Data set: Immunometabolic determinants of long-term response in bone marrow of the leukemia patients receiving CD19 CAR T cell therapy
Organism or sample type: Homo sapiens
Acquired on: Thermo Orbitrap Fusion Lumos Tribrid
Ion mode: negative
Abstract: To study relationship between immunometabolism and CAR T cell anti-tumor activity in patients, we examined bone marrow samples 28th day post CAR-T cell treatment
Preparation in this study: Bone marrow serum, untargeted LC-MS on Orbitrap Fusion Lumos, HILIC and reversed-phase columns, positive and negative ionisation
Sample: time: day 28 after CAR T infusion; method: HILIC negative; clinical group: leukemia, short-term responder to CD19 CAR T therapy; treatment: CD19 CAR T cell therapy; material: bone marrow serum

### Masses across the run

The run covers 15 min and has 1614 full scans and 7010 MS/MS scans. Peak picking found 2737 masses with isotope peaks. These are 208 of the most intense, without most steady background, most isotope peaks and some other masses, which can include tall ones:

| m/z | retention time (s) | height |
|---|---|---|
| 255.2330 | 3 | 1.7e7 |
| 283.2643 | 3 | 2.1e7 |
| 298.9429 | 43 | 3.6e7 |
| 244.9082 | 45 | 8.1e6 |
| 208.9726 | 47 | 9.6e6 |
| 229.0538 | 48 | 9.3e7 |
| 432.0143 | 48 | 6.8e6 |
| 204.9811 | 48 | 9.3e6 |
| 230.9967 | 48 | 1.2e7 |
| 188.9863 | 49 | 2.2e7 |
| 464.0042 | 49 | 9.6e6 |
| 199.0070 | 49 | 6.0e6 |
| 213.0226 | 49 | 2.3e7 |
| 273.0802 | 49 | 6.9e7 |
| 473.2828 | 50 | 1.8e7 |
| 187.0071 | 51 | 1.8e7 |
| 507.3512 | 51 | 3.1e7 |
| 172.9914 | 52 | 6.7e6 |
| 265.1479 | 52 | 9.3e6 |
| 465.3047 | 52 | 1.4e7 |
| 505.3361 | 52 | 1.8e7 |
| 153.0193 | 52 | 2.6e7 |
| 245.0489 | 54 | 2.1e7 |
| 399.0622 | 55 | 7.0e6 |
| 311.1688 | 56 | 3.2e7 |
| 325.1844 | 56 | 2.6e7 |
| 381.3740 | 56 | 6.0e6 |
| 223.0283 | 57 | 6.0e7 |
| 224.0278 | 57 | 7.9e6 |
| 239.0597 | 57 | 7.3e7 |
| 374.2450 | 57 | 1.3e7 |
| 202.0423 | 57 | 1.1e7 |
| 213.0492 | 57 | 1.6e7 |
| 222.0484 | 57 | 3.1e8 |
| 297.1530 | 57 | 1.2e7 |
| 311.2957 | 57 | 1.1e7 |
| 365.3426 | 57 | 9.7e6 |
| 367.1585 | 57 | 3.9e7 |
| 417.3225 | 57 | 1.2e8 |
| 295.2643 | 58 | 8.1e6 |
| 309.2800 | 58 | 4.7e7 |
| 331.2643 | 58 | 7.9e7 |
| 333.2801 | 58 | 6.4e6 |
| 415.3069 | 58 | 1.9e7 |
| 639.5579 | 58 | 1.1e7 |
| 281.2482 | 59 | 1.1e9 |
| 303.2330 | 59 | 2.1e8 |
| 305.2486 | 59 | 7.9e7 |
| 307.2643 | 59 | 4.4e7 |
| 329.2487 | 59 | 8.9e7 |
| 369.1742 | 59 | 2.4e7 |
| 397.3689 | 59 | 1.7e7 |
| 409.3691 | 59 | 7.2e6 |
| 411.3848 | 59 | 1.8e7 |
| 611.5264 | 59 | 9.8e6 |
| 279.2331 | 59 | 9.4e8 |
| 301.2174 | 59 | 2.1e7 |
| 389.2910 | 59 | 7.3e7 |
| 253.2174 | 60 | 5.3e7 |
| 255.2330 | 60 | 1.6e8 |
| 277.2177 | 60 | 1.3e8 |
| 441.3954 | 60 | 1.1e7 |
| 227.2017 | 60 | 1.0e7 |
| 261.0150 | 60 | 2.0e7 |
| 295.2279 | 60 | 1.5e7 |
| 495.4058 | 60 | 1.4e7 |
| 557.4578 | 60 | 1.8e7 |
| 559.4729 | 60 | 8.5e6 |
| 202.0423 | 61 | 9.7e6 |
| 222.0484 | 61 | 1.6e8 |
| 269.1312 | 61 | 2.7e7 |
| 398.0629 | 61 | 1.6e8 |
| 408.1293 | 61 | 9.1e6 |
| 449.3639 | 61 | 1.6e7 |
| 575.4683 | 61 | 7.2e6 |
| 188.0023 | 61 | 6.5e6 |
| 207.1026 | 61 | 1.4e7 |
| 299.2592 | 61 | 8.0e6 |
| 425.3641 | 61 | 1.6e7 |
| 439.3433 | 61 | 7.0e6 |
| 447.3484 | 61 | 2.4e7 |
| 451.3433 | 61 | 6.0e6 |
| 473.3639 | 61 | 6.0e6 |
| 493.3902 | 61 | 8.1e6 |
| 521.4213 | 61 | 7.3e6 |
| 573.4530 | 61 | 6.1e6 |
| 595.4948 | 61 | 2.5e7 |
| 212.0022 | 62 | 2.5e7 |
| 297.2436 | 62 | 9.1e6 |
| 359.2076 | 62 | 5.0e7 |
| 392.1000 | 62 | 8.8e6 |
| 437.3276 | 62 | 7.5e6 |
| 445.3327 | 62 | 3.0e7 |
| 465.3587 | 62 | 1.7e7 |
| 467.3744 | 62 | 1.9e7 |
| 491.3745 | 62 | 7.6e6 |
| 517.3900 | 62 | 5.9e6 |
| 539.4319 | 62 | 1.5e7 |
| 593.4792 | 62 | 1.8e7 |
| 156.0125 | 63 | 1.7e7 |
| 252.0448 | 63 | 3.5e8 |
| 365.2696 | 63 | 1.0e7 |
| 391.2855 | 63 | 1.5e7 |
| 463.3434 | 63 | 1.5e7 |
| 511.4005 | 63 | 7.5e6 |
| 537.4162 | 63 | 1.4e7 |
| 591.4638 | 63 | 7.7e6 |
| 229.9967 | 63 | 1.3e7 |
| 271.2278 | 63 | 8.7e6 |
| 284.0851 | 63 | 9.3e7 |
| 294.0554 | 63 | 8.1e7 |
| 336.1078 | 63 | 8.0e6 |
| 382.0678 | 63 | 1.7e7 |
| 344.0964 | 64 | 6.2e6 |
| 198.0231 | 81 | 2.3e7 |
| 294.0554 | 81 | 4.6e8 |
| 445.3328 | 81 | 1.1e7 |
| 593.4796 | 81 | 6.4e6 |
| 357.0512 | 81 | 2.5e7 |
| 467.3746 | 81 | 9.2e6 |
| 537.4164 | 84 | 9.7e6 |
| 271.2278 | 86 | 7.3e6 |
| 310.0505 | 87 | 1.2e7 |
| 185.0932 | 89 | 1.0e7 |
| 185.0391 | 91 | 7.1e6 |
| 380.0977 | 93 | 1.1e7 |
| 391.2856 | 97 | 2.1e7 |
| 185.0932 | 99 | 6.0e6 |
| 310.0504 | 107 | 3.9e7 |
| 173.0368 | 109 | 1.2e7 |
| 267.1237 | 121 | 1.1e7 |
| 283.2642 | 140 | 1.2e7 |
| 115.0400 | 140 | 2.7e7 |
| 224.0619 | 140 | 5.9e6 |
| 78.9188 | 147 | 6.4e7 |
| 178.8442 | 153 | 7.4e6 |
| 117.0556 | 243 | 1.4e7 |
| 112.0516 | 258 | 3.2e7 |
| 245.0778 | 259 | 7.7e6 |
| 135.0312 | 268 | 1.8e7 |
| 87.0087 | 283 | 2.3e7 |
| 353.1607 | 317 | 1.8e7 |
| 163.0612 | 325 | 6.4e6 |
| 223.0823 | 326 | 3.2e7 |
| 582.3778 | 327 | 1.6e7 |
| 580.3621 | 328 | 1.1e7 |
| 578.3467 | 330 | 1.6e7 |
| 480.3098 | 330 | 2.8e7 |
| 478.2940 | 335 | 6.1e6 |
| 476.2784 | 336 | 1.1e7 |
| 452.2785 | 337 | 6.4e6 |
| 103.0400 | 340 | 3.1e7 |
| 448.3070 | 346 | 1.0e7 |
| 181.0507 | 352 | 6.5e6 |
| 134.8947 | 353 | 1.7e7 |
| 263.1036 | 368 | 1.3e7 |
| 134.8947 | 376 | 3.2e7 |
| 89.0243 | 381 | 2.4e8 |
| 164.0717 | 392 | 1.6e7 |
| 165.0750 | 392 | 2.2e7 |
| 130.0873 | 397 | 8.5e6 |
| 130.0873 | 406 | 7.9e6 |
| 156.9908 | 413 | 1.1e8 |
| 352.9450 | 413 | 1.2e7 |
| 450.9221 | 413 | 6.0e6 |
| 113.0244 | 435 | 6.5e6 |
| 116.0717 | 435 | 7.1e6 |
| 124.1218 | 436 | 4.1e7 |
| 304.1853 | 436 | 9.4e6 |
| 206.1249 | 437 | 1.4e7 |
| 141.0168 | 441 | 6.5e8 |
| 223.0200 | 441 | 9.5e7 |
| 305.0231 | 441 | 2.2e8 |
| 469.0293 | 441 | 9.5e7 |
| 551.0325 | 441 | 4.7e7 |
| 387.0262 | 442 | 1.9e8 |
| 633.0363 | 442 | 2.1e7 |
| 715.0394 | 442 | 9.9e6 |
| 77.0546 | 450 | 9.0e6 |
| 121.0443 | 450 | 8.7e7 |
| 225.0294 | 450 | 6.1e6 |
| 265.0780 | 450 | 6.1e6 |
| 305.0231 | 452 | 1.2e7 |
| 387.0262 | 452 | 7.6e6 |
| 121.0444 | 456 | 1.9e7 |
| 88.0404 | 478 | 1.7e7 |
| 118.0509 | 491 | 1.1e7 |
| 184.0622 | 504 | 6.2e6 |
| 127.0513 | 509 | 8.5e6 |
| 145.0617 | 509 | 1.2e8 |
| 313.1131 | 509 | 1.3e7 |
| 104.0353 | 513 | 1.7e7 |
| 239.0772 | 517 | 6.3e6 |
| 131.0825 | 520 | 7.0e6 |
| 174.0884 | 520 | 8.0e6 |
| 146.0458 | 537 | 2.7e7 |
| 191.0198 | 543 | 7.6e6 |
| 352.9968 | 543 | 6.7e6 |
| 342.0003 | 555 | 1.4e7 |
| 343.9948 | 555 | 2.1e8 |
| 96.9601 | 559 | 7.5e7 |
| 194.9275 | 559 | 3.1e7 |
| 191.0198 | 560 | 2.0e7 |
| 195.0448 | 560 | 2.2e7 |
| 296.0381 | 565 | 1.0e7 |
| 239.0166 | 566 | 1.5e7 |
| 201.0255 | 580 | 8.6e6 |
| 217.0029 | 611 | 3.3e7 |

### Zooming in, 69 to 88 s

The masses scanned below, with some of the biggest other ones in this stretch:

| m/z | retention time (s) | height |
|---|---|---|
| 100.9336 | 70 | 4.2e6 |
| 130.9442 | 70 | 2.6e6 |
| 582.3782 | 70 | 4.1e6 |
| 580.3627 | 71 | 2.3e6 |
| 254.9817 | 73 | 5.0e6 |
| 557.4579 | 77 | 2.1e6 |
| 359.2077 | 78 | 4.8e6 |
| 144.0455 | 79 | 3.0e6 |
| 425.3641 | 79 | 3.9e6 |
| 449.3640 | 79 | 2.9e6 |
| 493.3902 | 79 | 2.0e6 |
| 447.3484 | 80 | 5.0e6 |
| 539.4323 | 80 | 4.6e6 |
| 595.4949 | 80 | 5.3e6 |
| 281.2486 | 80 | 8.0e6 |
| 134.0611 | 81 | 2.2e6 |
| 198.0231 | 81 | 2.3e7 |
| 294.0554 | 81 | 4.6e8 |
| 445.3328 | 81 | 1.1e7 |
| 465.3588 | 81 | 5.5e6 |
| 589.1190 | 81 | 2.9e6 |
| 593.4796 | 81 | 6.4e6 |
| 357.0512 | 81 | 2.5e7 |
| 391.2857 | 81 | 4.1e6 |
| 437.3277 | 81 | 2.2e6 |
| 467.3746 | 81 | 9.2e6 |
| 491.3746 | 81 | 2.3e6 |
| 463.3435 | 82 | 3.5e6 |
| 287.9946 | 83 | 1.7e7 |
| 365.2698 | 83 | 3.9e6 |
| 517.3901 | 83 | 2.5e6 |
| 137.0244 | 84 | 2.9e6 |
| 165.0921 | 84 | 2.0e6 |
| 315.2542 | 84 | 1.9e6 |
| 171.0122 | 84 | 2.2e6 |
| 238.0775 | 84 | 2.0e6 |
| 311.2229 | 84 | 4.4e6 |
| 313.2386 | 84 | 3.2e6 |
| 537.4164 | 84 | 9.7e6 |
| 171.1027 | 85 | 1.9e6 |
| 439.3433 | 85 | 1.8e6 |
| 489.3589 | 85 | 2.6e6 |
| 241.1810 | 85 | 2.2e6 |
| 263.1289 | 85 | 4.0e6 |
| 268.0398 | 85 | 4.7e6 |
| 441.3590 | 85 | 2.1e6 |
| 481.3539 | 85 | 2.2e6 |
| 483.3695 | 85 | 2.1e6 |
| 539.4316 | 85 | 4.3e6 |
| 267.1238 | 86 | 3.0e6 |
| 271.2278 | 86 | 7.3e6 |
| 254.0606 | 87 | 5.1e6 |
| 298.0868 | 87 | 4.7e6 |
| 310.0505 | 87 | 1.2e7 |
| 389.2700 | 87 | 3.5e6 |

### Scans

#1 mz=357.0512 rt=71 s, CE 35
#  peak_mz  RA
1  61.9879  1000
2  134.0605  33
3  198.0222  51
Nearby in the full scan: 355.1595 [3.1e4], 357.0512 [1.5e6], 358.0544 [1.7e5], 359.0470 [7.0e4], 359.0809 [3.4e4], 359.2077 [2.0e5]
Best ion formula, uncertain: C12H13N4O7S-. (p = 0.58).
Assigned peaks: m/z 198.0222 C8H8NO3S-

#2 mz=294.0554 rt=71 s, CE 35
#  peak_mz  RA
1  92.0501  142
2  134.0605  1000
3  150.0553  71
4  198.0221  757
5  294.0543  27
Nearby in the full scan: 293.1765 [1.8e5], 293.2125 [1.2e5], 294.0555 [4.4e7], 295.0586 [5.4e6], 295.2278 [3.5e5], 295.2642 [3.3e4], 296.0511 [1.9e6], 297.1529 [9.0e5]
Tentatively Acetyl-sulfamethoxazole, CC(=O)Nc1ccc(S(=O)(=O)Nc2cc(C)on2)cc1 (C12H13N3O4S, [M-H]-). (p = 0.53). Likely class: Benzene and substituted derivatives.
Assigned peaks: m/z 294.0543 C12H12N3O4S- (precursor); m/z 198.0221 C8H8NO3S- (C4H4N2O lost); m/z 150.0553 C8H8NO2-; m/z 134.0605 C8H8NO-; m/z 92.0501 C6H6N-
Chance of each structure for C12H13N3O4S [M-H]-: Acetyl-sulfamethoxazole, CC(=O)Nc1ccc(S(=O)(=O)Nc2cc(C)on2)cc1, p=0.53; none of these, p=0.47

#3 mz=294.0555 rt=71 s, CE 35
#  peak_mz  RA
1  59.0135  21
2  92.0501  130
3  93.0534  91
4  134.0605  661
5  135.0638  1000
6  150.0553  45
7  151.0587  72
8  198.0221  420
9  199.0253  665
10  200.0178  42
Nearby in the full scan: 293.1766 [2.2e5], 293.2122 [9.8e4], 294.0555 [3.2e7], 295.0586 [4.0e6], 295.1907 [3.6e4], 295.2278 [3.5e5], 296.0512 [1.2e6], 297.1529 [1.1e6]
The ion is C12H12N3O4S-.

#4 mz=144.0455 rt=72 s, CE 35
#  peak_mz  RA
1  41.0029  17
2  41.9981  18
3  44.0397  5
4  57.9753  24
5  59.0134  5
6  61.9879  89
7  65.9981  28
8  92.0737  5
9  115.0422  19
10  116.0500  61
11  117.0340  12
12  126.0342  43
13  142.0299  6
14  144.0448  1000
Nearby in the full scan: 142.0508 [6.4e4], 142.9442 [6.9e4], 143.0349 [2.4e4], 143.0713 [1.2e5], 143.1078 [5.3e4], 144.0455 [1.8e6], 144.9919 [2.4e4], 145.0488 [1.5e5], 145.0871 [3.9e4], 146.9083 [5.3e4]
The ion is C9H6NO-. (p = 1.00).
Assigned peaks: m/z 144.0448 C9H6NO- (precursor); m/z 117.0340 C8H5O- (HCN lost); m/z 116.0500 C8H6N- (CO lost); m/z 115.0422 C8H5N-•; m/z 65.9981 C3NO- (C6H6 lost); m/z 41.9981 CNO-; m/z 41.0029 C2HO-

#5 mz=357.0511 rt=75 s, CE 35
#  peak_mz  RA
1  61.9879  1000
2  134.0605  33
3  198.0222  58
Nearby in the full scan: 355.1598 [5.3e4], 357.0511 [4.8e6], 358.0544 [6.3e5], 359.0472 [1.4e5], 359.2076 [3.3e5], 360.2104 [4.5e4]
Comes out with scan 2, and the two masses fit one molecule, C12H13N3O4S, as [M-H]- there and [M+NO3]- here. The ion is then C12H13N4O7S-.
Assigned peaks: m/z 198.0222 C8H8NO3S-

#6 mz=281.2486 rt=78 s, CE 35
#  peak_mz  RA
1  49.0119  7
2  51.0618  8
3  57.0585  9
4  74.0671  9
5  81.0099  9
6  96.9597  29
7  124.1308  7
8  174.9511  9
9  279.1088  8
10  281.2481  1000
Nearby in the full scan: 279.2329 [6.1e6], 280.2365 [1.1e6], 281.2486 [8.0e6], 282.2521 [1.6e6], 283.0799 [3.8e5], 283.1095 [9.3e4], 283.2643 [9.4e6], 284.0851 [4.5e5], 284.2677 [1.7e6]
Best ion formula, uncertain: C18H33O2-.

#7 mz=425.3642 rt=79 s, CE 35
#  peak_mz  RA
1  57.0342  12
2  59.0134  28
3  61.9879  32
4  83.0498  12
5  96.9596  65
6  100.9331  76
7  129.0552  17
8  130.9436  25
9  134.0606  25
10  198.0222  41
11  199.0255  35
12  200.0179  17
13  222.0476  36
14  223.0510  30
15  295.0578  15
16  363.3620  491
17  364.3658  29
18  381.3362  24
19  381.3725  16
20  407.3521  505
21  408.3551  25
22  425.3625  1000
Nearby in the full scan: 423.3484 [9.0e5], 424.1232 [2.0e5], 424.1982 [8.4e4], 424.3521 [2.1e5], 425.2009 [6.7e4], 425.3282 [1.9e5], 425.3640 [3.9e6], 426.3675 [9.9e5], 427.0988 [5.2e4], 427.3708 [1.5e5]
A weak lead: FA 26:1;O2, C26H50O4, [M-H]-. A better scan would help confirm this. (p = 0.54).
Assigned peaks: m/z 425.3625 C26H49O4- (precursor); m/z 407.3521 C26H47O3- (H2O lost); m/z 381.3362 C24H45O3- (C2H4O lost); m/z 363.3620 C25H47O- (CH2O3 lost); m/z 59.0134 C2H3O2-

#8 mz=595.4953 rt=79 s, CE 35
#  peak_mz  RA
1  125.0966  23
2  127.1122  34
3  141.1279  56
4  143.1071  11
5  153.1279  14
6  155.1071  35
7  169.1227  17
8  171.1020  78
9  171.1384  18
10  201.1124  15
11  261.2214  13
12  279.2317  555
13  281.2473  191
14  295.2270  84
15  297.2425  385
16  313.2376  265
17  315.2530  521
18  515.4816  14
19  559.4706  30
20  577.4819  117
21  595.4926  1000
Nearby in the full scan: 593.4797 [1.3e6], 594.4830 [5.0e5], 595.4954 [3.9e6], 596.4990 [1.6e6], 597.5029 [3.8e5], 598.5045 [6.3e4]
The ion is C36H67O6-. (p = 0.98).
Assigned peaks: m/z 595.4926 C36H67O6- (precursor); m/z 577.4819 C36H65O5- (H2O lost); m/z 559.4706 C36H63O4- (2 H2O lost); m/z 315.2530 C18H35O4-; m/z 313.2376 C18H33O4-; m/z 297.2425 C18H33O3-; m/z 295.2270 C18H31O3-; m/z 281.2473 C18H33O2-; m/z 279.2317 C18H31O2-; m/z 171.1020 C9H15O3-; m/z 155.1071 C9H15O2-; m/z 141.1279 C9H17O-; m/z 127.1122 C8H15O-; m/z 125.0966 C8H13O-

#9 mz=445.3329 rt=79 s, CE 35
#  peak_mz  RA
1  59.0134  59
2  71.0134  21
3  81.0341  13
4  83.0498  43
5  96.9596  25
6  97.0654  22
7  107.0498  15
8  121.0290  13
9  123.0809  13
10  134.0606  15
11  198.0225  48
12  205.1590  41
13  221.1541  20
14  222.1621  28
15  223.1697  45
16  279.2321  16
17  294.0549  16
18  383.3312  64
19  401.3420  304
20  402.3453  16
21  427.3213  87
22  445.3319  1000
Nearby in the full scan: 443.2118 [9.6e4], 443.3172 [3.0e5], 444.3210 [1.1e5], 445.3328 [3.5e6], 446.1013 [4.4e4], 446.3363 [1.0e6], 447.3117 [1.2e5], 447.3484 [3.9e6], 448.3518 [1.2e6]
Ion C28H45O4-, likely [M-H]- of C28H46O4; structure open.

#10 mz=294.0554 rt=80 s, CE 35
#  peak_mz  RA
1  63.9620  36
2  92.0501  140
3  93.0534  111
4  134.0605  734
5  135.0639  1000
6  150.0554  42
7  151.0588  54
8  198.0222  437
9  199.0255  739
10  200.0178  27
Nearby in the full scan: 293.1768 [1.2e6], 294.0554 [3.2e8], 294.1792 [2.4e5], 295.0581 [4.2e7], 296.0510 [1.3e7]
The ion is C12H12N3O4S-.

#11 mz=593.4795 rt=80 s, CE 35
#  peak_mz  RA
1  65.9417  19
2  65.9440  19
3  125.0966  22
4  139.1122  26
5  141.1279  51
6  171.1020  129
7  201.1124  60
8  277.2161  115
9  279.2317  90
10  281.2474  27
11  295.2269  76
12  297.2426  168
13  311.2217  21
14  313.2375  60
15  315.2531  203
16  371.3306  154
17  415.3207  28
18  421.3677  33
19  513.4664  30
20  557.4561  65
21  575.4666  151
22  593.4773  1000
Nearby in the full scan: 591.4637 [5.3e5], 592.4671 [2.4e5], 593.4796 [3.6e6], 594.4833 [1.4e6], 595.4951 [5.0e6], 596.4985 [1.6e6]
Ion C36H65O6-, likely [M-H]- of C36H66O6; structure open. (p = 0.93).
Assigned peaks: m/z 593.4773 C36H65O6- (precursor); m/z 575.4666 C36H63O5- (H2O lost); m/z 557.4561 C36H61O4- (2 H2O lost); m/z 513.4664 C35H61O2- (CH4O4 lost); m/z 421.3677 C27H49O3-; m/z 371.3306 C26H43O-; m/z 315.2531 C18H35O4-; m/z 313.2375 C18H33O4-; m/z 311.2217 C18H31O4-; m/z 297.2426 C18H33O3-; m/z 295.2269 C18H31O3-; m/z 281.2474 C18H33O2-; m/z 279.2317 C18H31O2-; m/z 277.2161 C18H29O2-; m/z 201.1124 C10H17O4-; m/z 171.1020 C9H15O3-; m/z 141.1279 C9H17O-; m/z 139.1122 C9H15O-; m/z 125.0966 C8H13O-

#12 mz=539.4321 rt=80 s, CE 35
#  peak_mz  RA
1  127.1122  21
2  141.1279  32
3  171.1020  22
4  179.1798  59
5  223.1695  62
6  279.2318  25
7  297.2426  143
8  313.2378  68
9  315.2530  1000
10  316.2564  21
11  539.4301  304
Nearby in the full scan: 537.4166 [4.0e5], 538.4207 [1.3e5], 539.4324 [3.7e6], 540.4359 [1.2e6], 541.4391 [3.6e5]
The ion is C32H59O6-. (p = 0.99). Likely class: Fatty Acyls.
Assigned peaks: m/z 539.4301 C32H59O6- (precursor); m/z 315.2530 C18H35O4-; m/z 313.2378 C18H33O4-; m/z 297.2426 C18H33O3-; m/z 223.1695 C14H23O2-; m/z 179.1798 C13H23-

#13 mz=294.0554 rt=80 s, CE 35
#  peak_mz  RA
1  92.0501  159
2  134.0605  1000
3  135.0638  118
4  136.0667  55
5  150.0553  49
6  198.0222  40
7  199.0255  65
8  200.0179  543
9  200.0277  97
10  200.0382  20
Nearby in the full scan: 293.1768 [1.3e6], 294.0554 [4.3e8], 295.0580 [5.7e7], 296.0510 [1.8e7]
Tentatively Acetyl-sulfamethoxazole, CC(=O)Nc1ccc(S(=O)(=O)Nc2cc(C)on2)cc1 (C12H13N3O4S, [M-H]-). (p = 0.56). Likely class: Benzene and substituted derivatives.
Assigned peaks: m/z 200.0277 C10H6N3S- (C2H6O4 lost); m/z 150.0553 C8H8NO2-; m/z 134.0605 C8H8NO-; m/z 92.0501 C6H6N-
Chance of each structure for C12H13N3O4S [M-H]-: Acetyl-sulfamethoxazole, CC(=O)Nc1ccc(S(=O)(=O)Nc2cc(C)on2)cc1, p=0.56; none of these, p=0.44

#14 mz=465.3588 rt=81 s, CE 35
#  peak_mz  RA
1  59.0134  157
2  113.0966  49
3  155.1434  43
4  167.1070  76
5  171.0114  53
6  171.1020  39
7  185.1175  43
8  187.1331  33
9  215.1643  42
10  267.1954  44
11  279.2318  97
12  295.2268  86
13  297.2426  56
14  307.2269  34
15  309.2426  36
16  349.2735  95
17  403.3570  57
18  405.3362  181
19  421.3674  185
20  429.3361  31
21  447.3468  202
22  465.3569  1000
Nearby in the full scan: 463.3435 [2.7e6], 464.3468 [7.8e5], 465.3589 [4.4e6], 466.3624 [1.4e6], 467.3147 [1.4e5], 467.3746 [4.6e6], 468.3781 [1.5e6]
The ion is C28H49O5-. (p = 1.00).
Assigned peaks: m/z 465.3569 C28H49O5- (precursor); m/z 447.3468 C28H47O4- (H2O lost); m/z 429.3361 C28H45O3- (2 H2O lost); m/z 421.3674 C27H49O3- (CO2 lost); m/z 405.3362 C26H45O3- (C2H4O2 lost); m/z 403.3570 C27H47O2- (CH2O3 lost); m/z 349.2735 C22H37O3-; m/z 309.2426 C19H33O3-; m/z 307.2269 C19H31O3-; m/z 297.2426 C18H33O3-; m/z 295.2268 C18H31O3-; m/z 279.2318 C18H31O2-; m/z 267.1954 C16H27O3-; m/z 215.1643 C12H23O3-; m/z 187.1331 C10H19O3-; m/z 185.1175 C10H17O3-; m/z 171.1020 C9H15O3-; m/z 167.1070 C10H15O2-; m/z 155.1434 C10H19O-; m/z 113.0966 C7H13O-; m/z 59.0134 C2H3O2-

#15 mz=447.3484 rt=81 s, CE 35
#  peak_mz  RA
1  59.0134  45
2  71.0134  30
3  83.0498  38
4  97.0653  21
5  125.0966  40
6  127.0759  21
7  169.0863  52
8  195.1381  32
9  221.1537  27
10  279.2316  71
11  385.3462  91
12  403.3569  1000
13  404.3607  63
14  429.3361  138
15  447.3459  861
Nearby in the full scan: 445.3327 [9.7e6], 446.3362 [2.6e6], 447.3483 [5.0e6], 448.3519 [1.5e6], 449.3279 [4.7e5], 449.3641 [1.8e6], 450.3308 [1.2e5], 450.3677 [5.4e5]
Appears at about the same time as scan 14, which has this ion among its fragments, so it may be a piece formed before the scan. From this scan alone: The ion is C28H47O4-. (p = 1.00).
Assigned peaks: m/z 447.3459 C28H47O4- (precursor); m/z 429.3361 C28H45O3- (H2O lost); m/z 403.3569 C27H47O2- (CO2 lost); m/z 385.3462 C27H45O- (CH2O3 lost); m/z 279.2316 C18H31O2-; m/z 169.0863 C9H13O3-; m/z 125.0966 C8H13O-; m/z 59.0134 C2H3O2-

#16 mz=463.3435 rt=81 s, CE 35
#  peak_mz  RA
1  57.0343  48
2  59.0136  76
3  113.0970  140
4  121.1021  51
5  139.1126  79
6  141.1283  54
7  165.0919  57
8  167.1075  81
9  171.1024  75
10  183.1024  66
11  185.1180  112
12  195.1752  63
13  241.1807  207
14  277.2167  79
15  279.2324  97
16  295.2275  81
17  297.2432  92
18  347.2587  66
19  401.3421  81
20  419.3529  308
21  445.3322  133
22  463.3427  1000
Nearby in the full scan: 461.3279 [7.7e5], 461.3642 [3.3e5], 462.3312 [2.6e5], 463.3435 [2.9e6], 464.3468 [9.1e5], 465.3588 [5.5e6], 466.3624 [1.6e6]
Ion C28H47O5-, likely [M-H]- of C28H48O5; structure open. (p = 0.88).
Assigned peaks: m/z 463.3427 C28H47O5- (precursor); m/z 279.2324 C18H31O2-; m/z 277.2167 C18H29O2-; m/z 195.1752 C13H23O-; m/z 185.1180 C10H17O3-; m/z 183.1024 C10H15O3-; m/z 171.1024 C9H15O3-; m/z 167.1075 C10H15O2-; m/z 165.0919 C10H13O2-; m/z 141.1283 C9H17O-; m/z 139.1126 C9H15O-; m/z 121.1021 C9H13-; m/z 113.0970 C7H13O-; m/z 59.0136 C2H3O2-; m/z 57.0343 C3H5O-

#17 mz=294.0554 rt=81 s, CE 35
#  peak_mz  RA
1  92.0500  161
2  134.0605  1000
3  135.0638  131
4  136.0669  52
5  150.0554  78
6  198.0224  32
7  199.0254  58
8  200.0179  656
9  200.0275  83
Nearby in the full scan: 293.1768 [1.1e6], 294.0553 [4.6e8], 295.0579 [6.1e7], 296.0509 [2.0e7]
Tentatively Acetyl-sulfamethoxazole, CC(=O)Nc1ccc(S(=O)(=O)Nc2cc(C)on2)cc1 (C12H13N3O4S, [M-H]-). (p = 0.56). Likely class: Benzene and substituted derivatives.
Assigned peaks: m/z 200.0275 C10H6N3S- (C2H6O4 lost); m/z 150.0554 C8H8NO2-; m/z 134.0605 C8H8NO-; m/z 92.0500 C6H6N-
Chance of each structure for C12H13N3O4S [M-H]-: Acetyl-sulfamethoxazole, CC(=O)Nc1ccc(S(=O)(=O)Nc2cc(C)on2)cc1, p=0.56; none of these, p=0.44

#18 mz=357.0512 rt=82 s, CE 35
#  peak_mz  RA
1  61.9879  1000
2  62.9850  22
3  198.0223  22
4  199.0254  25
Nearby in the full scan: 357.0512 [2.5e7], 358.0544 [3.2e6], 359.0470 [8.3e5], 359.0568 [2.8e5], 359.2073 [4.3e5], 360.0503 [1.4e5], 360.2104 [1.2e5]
Elutes with scan 2, and together they fit one molecule, C12H13N3O4S, as [M-H]- there and [M+NO3]- here. So this ion is probably C12H13N4O7S-.

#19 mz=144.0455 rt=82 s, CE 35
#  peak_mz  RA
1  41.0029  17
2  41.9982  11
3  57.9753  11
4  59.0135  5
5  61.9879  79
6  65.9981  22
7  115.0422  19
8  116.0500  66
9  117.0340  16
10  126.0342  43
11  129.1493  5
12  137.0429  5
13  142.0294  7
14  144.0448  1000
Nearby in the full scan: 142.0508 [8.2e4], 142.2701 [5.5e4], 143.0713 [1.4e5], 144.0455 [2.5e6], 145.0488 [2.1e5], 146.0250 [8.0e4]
The ion is C9H6NO-. (p = 1.00).
Assigned peaks: m/z 144.0448 C9H6NO- (precursor); m/z 117.0340 C8H5O- (HCN lost); m/z 116.0500 C8H6N- (CO lost); m/z 115.0422 C8H5N-•; m/z 65.9981 C3NO- (C6H6 lost); m/z 41.9982 CNO-; m/z 41.0029 C2HO-

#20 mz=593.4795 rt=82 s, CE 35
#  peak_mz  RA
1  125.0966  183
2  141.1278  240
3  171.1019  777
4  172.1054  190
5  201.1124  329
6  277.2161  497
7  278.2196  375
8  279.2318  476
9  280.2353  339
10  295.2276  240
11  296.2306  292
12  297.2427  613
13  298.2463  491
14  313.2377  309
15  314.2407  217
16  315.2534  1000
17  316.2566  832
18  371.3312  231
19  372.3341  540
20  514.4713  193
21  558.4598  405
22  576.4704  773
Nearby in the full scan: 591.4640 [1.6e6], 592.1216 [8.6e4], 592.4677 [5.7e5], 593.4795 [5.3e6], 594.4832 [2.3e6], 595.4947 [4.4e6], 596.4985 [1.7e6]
The ion is C36H65O6-. A better scan would help confirm this.

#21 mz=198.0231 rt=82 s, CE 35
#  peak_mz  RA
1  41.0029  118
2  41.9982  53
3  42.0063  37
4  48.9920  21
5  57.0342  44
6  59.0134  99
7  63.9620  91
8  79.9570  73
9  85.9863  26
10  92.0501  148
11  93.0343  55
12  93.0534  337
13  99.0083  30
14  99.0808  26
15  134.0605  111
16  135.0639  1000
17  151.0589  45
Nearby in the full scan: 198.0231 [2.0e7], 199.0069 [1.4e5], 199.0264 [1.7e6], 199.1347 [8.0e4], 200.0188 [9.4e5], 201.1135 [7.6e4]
The ion is C8H8NO3S-. A better scan would help confirm this. Much of the strong signal is not assigned to this ion.

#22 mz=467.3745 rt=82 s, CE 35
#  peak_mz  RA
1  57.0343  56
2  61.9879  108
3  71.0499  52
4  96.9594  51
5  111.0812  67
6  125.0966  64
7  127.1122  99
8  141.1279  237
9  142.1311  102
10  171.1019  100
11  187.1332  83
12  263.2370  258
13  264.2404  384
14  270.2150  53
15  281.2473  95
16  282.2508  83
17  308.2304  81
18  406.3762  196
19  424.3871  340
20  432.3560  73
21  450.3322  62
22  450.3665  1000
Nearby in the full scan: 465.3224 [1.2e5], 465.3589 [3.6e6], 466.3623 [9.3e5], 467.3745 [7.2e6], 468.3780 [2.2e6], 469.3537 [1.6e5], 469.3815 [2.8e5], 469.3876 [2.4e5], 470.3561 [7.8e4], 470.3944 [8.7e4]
The ion is C28H51O5-. A better scan would help confirm this. Much of the strong signal is not assigned to this ion.

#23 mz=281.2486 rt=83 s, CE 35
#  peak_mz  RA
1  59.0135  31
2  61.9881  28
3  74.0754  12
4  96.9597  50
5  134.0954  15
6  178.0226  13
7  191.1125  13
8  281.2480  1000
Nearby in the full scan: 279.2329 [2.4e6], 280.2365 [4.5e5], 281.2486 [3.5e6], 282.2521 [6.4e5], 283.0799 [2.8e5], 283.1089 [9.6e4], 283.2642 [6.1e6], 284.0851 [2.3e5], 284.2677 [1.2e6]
Best ion formula, uncertain: C18H33O2-.

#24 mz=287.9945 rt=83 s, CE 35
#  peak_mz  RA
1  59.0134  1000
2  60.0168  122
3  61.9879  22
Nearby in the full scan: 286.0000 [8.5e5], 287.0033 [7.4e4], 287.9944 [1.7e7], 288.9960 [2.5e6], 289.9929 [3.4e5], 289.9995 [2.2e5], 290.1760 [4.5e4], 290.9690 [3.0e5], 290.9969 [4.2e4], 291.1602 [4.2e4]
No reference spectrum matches. Ranked ion formulas (unconfirmed): C6H11NO8PS- 0.09. By mass alone: 59.0134 C2H3O2-.

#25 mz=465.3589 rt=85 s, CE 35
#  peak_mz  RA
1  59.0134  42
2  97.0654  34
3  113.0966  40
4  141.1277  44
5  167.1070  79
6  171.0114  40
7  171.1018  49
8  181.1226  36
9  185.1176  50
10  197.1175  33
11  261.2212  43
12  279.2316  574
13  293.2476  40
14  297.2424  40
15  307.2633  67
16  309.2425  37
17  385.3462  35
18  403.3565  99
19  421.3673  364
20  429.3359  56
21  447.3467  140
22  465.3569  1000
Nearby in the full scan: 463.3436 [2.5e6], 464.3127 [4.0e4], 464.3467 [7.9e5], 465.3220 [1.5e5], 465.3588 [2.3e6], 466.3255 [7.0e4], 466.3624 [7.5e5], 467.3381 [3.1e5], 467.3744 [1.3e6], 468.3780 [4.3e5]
Ion C28H49O5-, likely [M-H]- of C28H50O5; structure open. (p = 0.93).
Assigned peaks: m/z 465.3569 C28H49O5- (precursor); m/z 447.3467 C28H47O4- (H2O lost); m/z 429.3359 C28H45O3- (2 H2O lost); m/z 421.3673 C27H49O3- (CO2 lost); m/z 403.3565 C27H47O2- (CH2O3 lost); m/z 385.3462 C27H45O- (CH4O4 lost); m/z 309.2425 C19H33O3-; m/z 307.2633 C20H35O2-; m/z 297.2424 C18H33O3-; m/z 293.2476 C19H33O2-; m/z 279.2316 C18H31O2-; m/z 261.2212 C18H29O-; m/z 197.1175 C11H17O3-; m/z 185.1176 C10H17O3-; m/z 181.1226 C11H17O2-; m/z 171.1018 C9H15O3-; m/z 167.1070 C10H15O2-; m/z 141.1277 C9H17O-; m/z 113.0966 C7H13O-; m/z 97.0654 C6H9O-; m/z 59.0134 C2H3O2-

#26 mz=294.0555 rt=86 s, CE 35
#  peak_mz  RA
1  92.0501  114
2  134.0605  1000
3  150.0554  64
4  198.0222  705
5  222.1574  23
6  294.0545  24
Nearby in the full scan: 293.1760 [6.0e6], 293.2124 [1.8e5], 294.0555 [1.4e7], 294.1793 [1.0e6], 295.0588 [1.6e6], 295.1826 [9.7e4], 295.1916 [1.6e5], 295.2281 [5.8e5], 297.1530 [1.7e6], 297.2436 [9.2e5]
Tentatively Acetyl-sulfamethoxazole, CC(=O)Nc1ccc(S(=O)(=O)Nc2cc(C)on2)cc1 (C12H13N3O4S, [M-H]-). (p = 0.53).
Assigned peaks: m/z 294.0545 C12H12N3O4S- (precursor); m/z 198.0222 C8H8NO3S- (C4H4N2O lost); m/z 150.0554 C8H8NO2-; m/z 134.0605 C8H8NO-; m/z 92.0501 C6H6N-
Chance of each structure for C12H13N3O4S [M-H]-: Acetyl-sulfamethoxazole, CC(=O)Nc1ccc(S(=O)(=O)Nc2cc(C)on2)cc1, p=0.53; none of these, p=0.47

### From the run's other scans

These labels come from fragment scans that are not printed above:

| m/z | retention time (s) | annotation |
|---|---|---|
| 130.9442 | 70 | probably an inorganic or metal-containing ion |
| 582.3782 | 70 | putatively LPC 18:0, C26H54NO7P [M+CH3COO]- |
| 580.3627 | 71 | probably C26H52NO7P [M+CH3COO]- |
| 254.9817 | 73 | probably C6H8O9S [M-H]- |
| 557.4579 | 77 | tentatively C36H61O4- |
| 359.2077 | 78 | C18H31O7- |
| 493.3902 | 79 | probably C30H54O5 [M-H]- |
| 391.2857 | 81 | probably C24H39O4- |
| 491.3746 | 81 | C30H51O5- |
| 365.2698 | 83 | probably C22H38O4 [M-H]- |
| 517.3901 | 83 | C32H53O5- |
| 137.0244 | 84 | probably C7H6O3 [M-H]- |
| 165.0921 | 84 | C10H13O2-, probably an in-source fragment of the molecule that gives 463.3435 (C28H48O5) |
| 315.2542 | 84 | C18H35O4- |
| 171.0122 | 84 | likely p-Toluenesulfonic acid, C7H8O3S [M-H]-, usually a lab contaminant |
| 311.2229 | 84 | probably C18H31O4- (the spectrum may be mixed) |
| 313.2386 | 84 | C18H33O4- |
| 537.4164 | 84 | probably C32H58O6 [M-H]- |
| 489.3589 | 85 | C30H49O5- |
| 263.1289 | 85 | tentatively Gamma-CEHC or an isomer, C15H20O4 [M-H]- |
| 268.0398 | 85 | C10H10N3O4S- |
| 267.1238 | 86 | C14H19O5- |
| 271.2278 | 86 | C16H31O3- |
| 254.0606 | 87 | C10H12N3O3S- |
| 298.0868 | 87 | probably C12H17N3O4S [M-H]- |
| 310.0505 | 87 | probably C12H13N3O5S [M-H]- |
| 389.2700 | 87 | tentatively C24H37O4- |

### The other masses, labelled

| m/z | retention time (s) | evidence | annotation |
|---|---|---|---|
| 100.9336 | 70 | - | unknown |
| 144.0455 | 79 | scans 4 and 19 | C9H6NO- |
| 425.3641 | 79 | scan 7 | tentatively FA 26:1;O2, C26H50O4 [M-H]- |
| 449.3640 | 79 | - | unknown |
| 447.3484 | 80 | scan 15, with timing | probably [M-H-H2O]- of the molecule that gives 465.3588 (C28H50O5) |
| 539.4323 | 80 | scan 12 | C32H59O6- |
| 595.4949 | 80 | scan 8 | C36H67O6- |
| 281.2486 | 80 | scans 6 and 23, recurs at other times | tentatively C18H33O2- (perhaps background, or a peak's tail) |
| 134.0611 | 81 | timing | probably an in-source fragment of the molecule that gives 294.0554 (tentatively Acetyl-sulfamethoxazole) |
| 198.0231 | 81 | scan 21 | probably C8H8NO3S- (the spectrum may be mixed) |
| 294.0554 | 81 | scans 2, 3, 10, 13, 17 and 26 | tentatively Acetyl-sulfamethoxazole, C12H13N3O4S [M-H]- |
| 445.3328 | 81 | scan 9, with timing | probably [M-H-H2O]- of the molecule that gives 463.3435 (C28H48O5) |
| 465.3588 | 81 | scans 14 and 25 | probably C28H50O5 [M-H]- |
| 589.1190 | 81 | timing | probably [2M-H]- of the molecule that gives 294.0554 (tentatively Acetyl-sulfamethoxazole) |
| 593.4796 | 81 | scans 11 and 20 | probably C36H66O6 [M-H]- |
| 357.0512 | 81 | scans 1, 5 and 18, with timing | probably [M+NO3]- of the molecule that gives 294.0554 (tentatively Acetyl-sulfamethoxazole) |
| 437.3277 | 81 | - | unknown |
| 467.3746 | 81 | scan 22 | probably C28H51O5- (the spectrum may be mixed) |
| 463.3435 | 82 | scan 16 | probably C28H48O5 [M-H]- |
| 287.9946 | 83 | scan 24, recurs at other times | unknown (perhaps background, or a peak's tail) |
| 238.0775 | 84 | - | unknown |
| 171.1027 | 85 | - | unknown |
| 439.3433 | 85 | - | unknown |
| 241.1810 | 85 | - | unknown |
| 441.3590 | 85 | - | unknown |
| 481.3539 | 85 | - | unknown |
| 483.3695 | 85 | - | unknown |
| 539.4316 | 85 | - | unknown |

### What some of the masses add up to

- At 81 s, 4 masses probably come from one molecule, tentatively Acetyl-sulfamethoxazole (C12H13N3O4S): 294.0554 [M-H]-, 357.0512 [M+NO3]-, 589.1190 [2M-H]- and 134.0611 fragment.
- At 81 s, 2 masses probably come from one molecule, C28H50O5: 465.3588 [M-H]- and 447.3484 [M-H-H2O]-.
- At 82 s, 3 masses probably come from one molecule, C28H48O5: 463.3435 [M-H]-, 445.3328 [M-H-H2O]- and 165.0921 fragment.